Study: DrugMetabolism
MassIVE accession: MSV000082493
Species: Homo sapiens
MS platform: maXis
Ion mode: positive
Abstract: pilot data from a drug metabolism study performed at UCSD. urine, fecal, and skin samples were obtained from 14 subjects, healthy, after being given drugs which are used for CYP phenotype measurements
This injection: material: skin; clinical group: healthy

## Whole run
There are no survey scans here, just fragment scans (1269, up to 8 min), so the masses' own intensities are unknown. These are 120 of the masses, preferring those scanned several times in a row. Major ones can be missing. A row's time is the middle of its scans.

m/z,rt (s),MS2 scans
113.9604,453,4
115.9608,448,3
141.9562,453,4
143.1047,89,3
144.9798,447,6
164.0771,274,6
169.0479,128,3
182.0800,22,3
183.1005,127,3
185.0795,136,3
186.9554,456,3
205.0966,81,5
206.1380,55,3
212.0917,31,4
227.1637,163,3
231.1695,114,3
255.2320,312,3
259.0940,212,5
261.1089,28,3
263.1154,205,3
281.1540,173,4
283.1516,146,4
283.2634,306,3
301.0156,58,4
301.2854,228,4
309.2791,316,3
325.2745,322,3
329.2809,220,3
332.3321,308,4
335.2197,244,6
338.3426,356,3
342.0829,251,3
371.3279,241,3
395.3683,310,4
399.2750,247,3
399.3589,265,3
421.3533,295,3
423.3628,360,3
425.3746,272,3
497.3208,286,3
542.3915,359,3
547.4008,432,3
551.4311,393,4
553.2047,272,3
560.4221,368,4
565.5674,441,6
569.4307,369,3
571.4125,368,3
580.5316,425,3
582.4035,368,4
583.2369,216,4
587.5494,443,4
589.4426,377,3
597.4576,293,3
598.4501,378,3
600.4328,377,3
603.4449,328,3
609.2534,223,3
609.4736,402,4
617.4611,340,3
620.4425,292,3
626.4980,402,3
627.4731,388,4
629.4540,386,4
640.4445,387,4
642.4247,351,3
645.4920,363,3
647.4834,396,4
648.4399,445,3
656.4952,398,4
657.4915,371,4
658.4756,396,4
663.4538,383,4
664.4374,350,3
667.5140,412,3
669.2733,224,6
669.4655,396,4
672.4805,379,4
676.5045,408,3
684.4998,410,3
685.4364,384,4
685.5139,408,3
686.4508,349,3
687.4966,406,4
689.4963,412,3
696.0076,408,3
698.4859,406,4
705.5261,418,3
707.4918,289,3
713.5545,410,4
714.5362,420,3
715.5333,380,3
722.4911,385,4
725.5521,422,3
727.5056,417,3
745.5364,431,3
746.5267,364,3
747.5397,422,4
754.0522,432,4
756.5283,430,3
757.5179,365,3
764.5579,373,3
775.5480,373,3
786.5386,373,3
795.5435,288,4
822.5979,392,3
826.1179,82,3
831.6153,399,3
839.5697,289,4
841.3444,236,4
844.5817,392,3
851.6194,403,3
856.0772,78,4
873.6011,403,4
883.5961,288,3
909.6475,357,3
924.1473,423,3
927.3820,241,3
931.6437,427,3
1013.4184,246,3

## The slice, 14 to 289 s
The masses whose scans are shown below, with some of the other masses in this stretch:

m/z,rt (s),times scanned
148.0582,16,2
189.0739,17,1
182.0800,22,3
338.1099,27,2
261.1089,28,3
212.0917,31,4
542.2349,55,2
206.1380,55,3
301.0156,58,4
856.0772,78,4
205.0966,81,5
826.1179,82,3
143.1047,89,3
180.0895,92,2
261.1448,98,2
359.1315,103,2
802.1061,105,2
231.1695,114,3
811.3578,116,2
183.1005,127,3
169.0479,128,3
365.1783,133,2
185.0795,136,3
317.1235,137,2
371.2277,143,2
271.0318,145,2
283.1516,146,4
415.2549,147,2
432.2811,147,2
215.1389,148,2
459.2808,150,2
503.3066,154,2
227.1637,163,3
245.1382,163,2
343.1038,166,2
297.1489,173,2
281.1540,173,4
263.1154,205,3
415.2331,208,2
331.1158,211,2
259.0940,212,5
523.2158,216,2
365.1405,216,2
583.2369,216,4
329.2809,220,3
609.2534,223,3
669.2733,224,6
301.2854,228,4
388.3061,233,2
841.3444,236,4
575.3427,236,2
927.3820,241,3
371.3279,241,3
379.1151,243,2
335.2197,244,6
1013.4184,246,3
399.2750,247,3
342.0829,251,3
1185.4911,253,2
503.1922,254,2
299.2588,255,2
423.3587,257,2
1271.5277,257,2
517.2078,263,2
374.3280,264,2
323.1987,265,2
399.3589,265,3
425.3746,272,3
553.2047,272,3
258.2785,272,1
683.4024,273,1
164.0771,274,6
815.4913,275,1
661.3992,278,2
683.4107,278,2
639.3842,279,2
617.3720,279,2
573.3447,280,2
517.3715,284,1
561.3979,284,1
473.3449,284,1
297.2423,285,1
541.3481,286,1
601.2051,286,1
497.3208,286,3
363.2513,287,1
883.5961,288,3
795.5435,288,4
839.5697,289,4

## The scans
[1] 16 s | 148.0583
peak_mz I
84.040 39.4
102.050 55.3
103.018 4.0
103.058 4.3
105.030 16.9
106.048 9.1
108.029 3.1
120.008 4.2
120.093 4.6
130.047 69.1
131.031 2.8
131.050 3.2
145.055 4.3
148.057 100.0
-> Composition C3H11NNaO4+; not identified further. Another ion of the same compound would help confirm this. Confidence 0.90.

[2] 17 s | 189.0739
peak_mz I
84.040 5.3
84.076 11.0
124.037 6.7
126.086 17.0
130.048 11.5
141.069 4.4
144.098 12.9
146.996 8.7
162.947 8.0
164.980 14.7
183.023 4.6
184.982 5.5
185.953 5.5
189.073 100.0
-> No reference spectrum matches. No formula scored well. Neutral losses: CH4S to 141.069. Low-mass fragments fit 141.069 C11H9+.

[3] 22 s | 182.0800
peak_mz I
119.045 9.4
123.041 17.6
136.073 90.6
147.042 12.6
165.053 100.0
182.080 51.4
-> The precursor loses H3N (ammonia) to 165.053. Putatively Tyrosine (C9H11NO3, [M+H]+): NC(Cc1ccc(O)cc1)C(=O)O. (Organic acids and derivatives / Carboxylic acids and derivatives)

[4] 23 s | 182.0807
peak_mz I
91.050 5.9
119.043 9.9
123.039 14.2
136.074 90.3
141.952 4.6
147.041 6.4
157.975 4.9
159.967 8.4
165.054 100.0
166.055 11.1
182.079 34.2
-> [M+H]+, C9H11NO3, NC(Cc1ccc(O)cc1)C(=O)O, Tyrosine [level 2]. Compound class: Organic acids and derivatives / Carboxylic acids and derivatives.

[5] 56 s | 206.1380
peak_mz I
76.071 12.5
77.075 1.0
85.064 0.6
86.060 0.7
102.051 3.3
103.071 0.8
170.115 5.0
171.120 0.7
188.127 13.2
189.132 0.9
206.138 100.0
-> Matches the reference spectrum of Dexpanthenol. Formula C9H19NO4, ion [M+H]+, structure CC(C)(CO)C(O)C(=O)NCCCO. (Lipids and lipid-like molecules > Fatty Acyls)

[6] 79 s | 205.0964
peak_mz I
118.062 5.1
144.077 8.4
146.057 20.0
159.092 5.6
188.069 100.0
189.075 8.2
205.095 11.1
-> Neutral losses: H3N (ammonia) to 188.069, CH2O2 (formic acid (or H2O + CO)) to 159.092. Marker ions: 159.092 tryptophan immonium. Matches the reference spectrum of Tryptophan. Formula C11H12N2O2, ion [M+H]+, structure NC(Cc1c[nH]c2ccccc12)C(=O)O. The isomer O=C(O)CNCc1c[nH]c2ccccc12 fits about as well. Class: Organoheterocyclic compounds > Indoles and derivatives.

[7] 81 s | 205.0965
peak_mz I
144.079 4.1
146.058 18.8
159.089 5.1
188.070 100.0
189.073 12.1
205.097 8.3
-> Fragments: 188.070 C11H10NO2+, 159.089 C10H11N2+, 146.058 C9H8NO+, 144.079 C10H10N+. Composition C11H13N2O2+; not identified further. Confidence 1.00. Class: Indoles and derivatives.

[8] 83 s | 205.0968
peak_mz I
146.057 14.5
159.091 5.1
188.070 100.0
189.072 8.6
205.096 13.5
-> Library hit: Tryptophan; C11H12N2O2; [M+H]+; NC(Cc1c[nH]c2ccccc12)C(=O)O. Could also be O=C(O)CNCc1c[nH]c2ccccc12.

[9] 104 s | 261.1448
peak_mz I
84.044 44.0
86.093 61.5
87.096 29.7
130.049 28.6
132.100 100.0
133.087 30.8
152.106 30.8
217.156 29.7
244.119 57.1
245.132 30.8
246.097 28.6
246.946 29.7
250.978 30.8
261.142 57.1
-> Likely formula C11H20N2O5 ([M+H]+, ion C11H21N2O5+). Confidence 0.90.
Chance of each structure for C11H20N2O5 [M+H]+: gamma-Glutamylleucine, CC(C)CC(NC(=O)CCC(N)C(=O)O)C(=O)O (33%) | gamma-Glu-Ile, CCC(C)C(NC(=O)CCC(N)C(=O)O)C(=O)O (17%) | 2-[[(4S)-4-amino-4-carboxybutanoyl]amino]hexanoic acid, CCCCC(NC(=O)CCC(N)C(=O)O)C(=O)O (5%) | none of these (45%)

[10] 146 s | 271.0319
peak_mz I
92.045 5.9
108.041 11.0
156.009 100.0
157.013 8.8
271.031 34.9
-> Tentative: sulfamethizole (C9H10N4O2S2, [M+H]+), n1nc(NS(=O)(=O)c2ccc(N)cc2)sc1C, or a close isomer. Compound class: Benzene and substituted derivatives.

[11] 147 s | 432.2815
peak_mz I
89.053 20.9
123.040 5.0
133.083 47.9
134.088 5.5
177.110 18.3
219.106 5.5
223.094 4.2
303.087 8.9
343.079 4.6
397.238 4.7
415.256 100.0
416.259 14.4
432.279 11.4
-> Composition C18H42NO10+; not identified further. Another ion of the same compound would help confirm this. Confidence 0.90.

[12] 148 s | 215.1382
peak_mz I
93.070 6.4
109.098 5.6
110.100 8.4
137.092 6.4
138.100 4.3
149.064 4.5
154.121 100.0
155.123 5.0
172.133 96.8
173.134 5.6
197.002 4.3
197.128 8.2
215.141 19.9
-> Likely formula C10H18N2O3 ([M+H]+, ion C10H19N2O3+). Confidence 0.97.
Chance of each structure for C10H18N2O3 [M+H]+: Dethiobiotin, CC1NC(=O)NC1CCCCCC(=O)O (38%) | 2-[1-[(carbamoylamino)methyl]cyclohexyl]acetic acid, NC(=O)NCC1(CC(=O)O)CCCCC1 (16%) | none of these (46%)

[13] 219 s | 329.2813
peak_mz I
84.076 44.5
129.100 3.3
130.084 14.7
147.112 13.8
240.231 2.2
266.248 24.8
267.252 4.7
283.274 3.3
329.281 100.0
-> [M+H]+ of Lauroyl Lysine (C18H36N2O3); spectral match. C(CCNC(=O)CCCCCCCCCCC)CC(N)C(=O)O Chain isomers are possible. Belongs to Carboxylic acids and derivatives.

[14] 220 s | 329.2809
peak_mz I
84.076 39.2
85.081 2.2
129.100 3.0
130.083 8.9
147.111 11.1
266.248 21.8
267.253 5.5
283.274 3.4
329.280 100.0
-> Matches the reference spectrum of Lauroyl Lysine. Formula C18H36N2O3, ion [M+H]+, structure CCCCCCCCCCCC(=O)NCCCCC(N)C(=O)O. The spectrum does not place double bonds or branches.

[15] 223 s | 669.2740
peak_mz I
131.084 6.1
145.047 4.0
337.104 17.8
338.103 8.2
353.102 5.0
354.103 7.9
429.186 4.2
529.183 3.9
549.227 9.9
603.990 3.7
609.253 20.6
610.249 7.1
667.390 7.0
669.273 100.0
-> C36H40F3N2O7+ fits the precursor's mass; [M+H]+ of C36H39F3N2O7. Structure not assigned.

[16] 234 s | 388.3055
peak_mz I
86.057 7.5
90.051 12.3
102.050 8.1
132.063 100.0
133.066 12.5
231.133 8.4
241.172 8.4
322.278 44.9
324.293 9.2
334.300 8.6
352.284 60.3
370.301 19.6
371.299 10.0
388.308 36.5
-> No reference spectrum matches. No formula scored well. Neutral losses: 2 H2O to 352.284.

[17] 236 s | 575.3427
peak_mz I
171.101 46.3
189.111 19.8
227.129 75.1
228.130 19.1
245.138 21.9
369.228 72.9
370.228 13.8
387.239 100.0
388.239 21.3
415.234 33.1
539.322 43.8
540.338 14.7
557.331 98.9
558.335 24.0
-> Likely formula C29H50O11 ([M+H]+, ion C29H51O11+). Confidence 0.92.

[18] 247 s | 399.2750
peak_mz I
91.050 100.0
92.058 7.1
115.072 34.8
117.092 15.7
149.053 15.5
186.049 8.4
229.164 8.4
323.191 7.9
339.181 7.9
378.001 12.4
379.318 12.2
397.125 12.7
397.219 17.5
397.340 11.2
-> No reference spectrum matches. No formula scored well. Low-mass fragments fit 117.092 C6H13O2+.

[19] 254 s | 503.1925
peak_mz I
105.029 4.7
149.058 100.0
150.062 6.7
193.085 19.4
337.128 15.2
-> Fragments: 337.128 C17H21O7+, 193.085 C11H13O3+, 149.058 C9H9O2+. Likely formula C26H30O10 ([M+H]+, ion C26H31O10+). Confidence 0.96.
Chance of each structure for C26H30O10 [M+H]+: O=C(CCC(=O)OCCOCCOC(=O)c1ccccc1)OCCOCCOC(=O)c1ccccc1 (in silico) (22%) | none of these (78%)

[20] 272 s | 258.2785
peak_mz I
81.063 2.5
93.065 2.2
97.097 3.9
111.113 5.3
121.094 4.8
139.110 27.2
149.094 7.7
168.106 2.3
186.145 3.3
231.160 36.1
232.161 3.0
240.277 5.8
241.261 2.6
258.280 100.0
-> Ion formula probably C16H36NO+. This scan alone may not settle the call.

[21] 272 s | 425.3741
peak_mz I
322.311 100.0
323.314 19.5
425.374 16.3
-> [M+H]+ of C25H48N2O3; a weak lead is CCCCCCCCC=CCCCCCCCC(=O)NCCC[N+](C)(C)CC(=O)[O-] or something close to it. Confidence 0.69.

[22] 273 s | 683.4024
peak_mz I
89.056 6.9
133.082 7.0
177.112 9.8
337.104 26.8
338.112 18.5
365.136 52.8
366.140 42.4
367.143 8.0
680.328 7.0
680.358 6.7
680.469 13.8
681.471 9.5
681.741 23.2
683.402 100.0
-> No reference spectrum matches. Candidate ion formulas, none certain: C36H59O12+, score 0.13.

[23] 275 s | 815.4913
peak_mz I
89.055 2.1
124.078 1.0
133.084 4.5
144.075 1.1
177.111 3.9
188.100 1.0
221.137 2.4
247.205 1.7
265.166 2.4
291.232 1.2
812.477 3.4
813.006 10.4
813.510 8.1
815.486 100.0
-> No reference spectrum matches. No formula scored well. Low-mass fragments fit 144.075 C5H10N3O2+.

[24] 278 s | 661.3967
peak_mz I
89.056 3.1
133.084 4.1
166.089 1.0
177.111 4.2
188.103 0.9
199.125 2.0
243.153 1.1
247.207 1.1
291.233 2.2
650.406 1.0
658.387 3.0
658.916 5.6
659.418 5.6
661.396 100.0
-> Ion formula probably C30H61O15+.

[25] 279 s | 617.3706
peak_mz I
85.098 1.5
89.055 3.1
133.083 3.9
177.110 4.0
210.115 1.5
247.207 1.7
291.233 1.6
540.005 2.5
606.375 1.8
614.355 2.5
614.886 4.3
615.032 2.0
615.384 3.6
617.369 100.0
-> Ion formula probably C28H57O14+. This scan alone may not settle the call.

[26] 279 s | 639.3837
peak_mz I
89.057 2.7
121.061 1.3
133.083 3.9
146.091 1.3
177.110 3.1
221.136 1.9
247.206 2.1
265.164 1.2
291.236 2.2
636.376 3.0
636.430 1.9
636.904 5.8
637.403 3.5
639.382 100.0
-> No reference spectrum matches. No formula scored well.

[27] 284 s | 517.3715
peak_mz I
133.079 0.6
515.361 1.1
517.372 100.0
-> Ion formula probably C26H54NaO8+. This scan alone may not settle the call.

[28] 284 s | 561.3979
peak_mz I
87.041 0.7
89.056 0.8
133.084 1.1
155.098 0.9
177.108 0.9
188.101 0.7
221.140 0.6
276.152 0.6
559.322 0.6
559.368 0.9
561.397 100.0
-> [M+Na]+ of C28H58O9; a weak lead is Octaethylene glycol monododecyl ether, CCCCCCCCCCCCOCCOCCOCCOCCOCCOCCOCCOCCO or something close to it.

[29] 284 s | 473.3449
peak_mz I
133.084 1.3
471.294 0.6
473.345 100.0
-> Likely formula C24H50O7 ([M+Na]+, ion C24H50NaO7+). This scan alone may not settle the call. Confidence 0.77.
Chance of each structure for C24H50O7 [M+Na]+: Hexaethylene glycol monododecyl ether, CCCCCCCCCCCCOCCOCCOCCOCCOCCOCCO (33%) | none of these (67%)

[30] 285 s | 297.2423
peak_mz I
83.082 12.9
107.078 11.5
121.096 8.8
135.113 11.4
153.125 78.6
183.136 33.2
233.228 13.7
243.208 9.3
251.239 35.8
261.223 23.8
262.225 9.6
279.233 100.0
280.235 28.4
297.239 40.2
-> Likely formula C18H32O3 ([M+H]+, ion C18H33O3+).

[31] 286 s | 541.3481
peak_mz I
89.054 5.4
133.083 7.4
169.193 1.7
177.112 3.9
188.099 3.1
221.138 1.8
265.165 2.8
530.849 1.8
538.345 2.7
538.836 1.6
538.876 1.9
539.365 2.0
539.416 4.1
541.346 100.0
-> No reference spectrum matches. No formula scored well. Low-mass fragments fit 169.193 C12H25+.

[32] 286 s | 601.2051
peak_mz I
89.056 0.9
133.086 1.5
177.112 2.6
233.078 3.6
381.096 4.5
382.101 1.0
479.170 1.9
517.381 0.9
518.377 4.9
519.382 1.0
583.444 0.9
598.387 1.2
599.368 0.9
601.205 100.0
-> Ion formula probably C25H38NaO15+. This spectrum alone may not be enough to confirm it. Confidence 0.57.

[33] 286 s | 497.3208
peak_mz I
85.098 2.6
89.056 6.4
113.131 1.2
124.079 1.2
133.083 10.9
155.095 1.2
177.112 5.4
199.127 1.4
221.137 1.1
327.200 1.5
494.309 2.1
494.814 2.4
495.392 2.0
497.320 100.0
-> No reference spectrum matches. No formula scored well. Low-mass fragments fit 113.131 C8H17+.

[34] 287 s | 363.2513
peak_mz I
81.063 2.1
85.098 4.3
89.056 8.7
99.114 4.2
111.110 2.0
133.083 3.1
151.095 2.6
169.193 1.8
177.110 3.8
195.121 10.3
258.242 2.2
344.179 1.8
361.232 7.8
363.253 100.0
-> Ion formula probably C22H35O4+. This spectrum alone may not be enough to confirm it.

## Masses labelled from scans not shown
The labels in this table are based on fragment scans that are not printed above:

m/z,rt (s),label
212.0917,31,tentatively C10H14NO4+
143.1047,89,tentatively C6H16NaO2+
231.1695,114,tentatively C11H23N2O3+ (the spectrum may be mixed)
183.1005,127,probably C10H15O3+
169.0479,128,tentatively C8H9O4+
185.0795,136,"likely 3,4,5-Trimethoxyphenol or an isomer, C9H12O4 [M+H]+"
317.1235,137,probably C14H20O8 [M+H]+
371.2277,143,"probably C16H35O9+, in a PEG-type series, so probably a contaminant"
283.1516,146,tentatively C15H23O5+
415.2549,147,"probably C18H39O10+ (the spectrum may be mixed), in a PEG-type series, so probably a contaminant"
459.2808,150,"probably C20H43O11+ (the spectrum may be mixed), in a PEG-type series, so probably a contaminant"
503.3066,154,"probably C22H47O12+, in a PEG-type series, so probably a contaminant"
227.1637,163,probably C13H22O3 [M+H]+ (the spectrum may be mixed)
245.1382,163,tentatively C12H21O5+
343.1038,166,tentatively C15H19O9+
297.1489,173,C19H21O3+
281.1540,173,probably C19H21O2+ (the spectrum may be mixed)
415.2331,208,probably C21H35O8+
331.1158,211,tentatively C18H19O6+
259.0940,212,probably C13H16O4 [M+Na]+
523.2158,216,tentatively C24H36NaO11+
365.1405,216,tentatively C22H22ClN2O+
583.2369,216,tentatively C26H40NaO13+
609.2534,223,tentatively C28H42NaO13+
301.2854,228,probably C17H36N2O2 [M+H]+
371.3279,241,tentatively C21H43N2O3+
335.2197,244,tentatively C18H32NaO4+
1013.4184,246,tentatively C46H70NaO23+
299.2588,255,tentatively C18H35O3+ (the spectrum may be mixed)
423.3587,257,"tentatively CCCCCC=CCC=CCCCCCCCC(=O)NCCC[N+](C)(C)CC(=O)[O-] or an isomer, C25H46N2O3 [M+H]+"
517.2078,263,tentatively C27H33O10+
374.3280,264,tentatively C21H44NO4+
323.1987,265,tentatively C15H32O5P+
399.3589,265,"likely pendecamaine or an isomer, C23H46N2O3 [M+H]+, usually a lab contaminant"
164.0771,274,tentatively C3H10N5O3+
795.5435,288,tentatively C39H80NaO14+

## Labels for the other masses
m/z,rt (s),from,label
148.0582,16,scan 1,probably C3H11NNaO4+
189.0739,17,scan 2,not assigned
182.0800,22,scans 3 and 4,"putatively Tyrosine, C9H11NO3 [M+H]+"
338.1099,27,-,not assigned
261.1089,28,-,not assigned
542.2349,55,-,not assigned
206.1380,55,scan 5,"putatively Dexpanthenol, C9H19NO4 [M+H]+"
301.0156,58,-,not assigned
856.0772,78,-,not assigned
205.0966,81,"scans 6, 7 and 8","putatively Tryptophan or an isomer, C11H12N2O2 [M+H]+"
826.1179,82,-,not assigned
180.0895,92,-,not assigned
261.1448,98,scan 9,probably C11H20N2O5 [M+H]+
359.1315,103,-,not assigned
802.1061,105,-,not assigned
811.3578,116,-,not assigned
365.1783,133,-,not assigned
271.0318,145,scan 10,"tentatively sulfamethizole or an isomer, C9H10N4O2S2 [M+H]+, often an added standard"
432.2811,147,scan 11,probably C18H42NO10+
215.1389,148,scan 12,probably C10H18N2O3 [M+H]+
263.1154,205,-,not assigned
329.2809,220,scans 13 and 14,"putatively Lauroyl Lysine or an isomer, C18H36N2O3 [M+H]+"
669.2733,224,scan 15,probably C36H39F3N2O7 [M+H]+
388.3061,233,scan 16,not assigned
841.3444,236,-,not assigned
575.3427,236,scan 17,probably C29H50O11 [M+H]+
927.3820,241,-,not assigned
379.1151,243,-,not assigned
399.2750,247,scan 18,not assigned
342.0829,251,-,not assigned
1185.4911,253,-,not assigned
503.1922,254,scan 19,probably C26H30O10 [M+H]+
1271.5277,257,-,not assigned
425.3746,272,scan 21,"tentatively CCCCCCCCC=CCCCCCCCC(=O)NCCC[N+](C)(C)CC(=O)[O-] or an isomer, C25H48N2O3 [M+H]+, usually a lab contaminant"
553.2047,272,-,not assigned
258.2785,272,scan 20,tentatively C16H36NO+
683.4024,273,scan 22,not assigned
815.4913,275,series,"likely a PEG-type polymer or detergent, one of a series 44.026 Da apart in neutral mass"
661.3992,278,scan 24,"tentatively C30H61O15+, in a PEG-type series, so probably a contaminant"
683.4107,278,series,"likely a PEG-type polymer or detergent, one of a series 44.026 Da apart in neutral mass"
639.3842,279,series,"likely a PEG-type polymer or detergent, one of a series 44.026 Da apart in neutral mass"
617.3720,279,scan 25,"tentatively C28H57O14+, in a PEG-type series, so probably a contaminant"
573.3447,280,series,"likely a PEG-type polymer or detergent, one of a series 44.026 Da apart in neutral mass"
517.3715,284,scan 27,tentatively C26H54NaO8+
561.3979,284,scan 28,"tentatively Octaethylene glycol monododecyl ether or an isomer, C28H58O9 [M+Na]+, usually a lab contaminant"
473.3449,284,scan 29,probably C24H50O7 [M+Na]+
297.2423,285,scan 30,probably C18H32O3 [M+H]+
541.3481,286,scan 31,not assigned
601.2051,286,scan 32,tentatively C25H38NaO15+
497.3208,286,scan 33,not assigned
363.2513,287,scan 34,tentatively C22H35O4+
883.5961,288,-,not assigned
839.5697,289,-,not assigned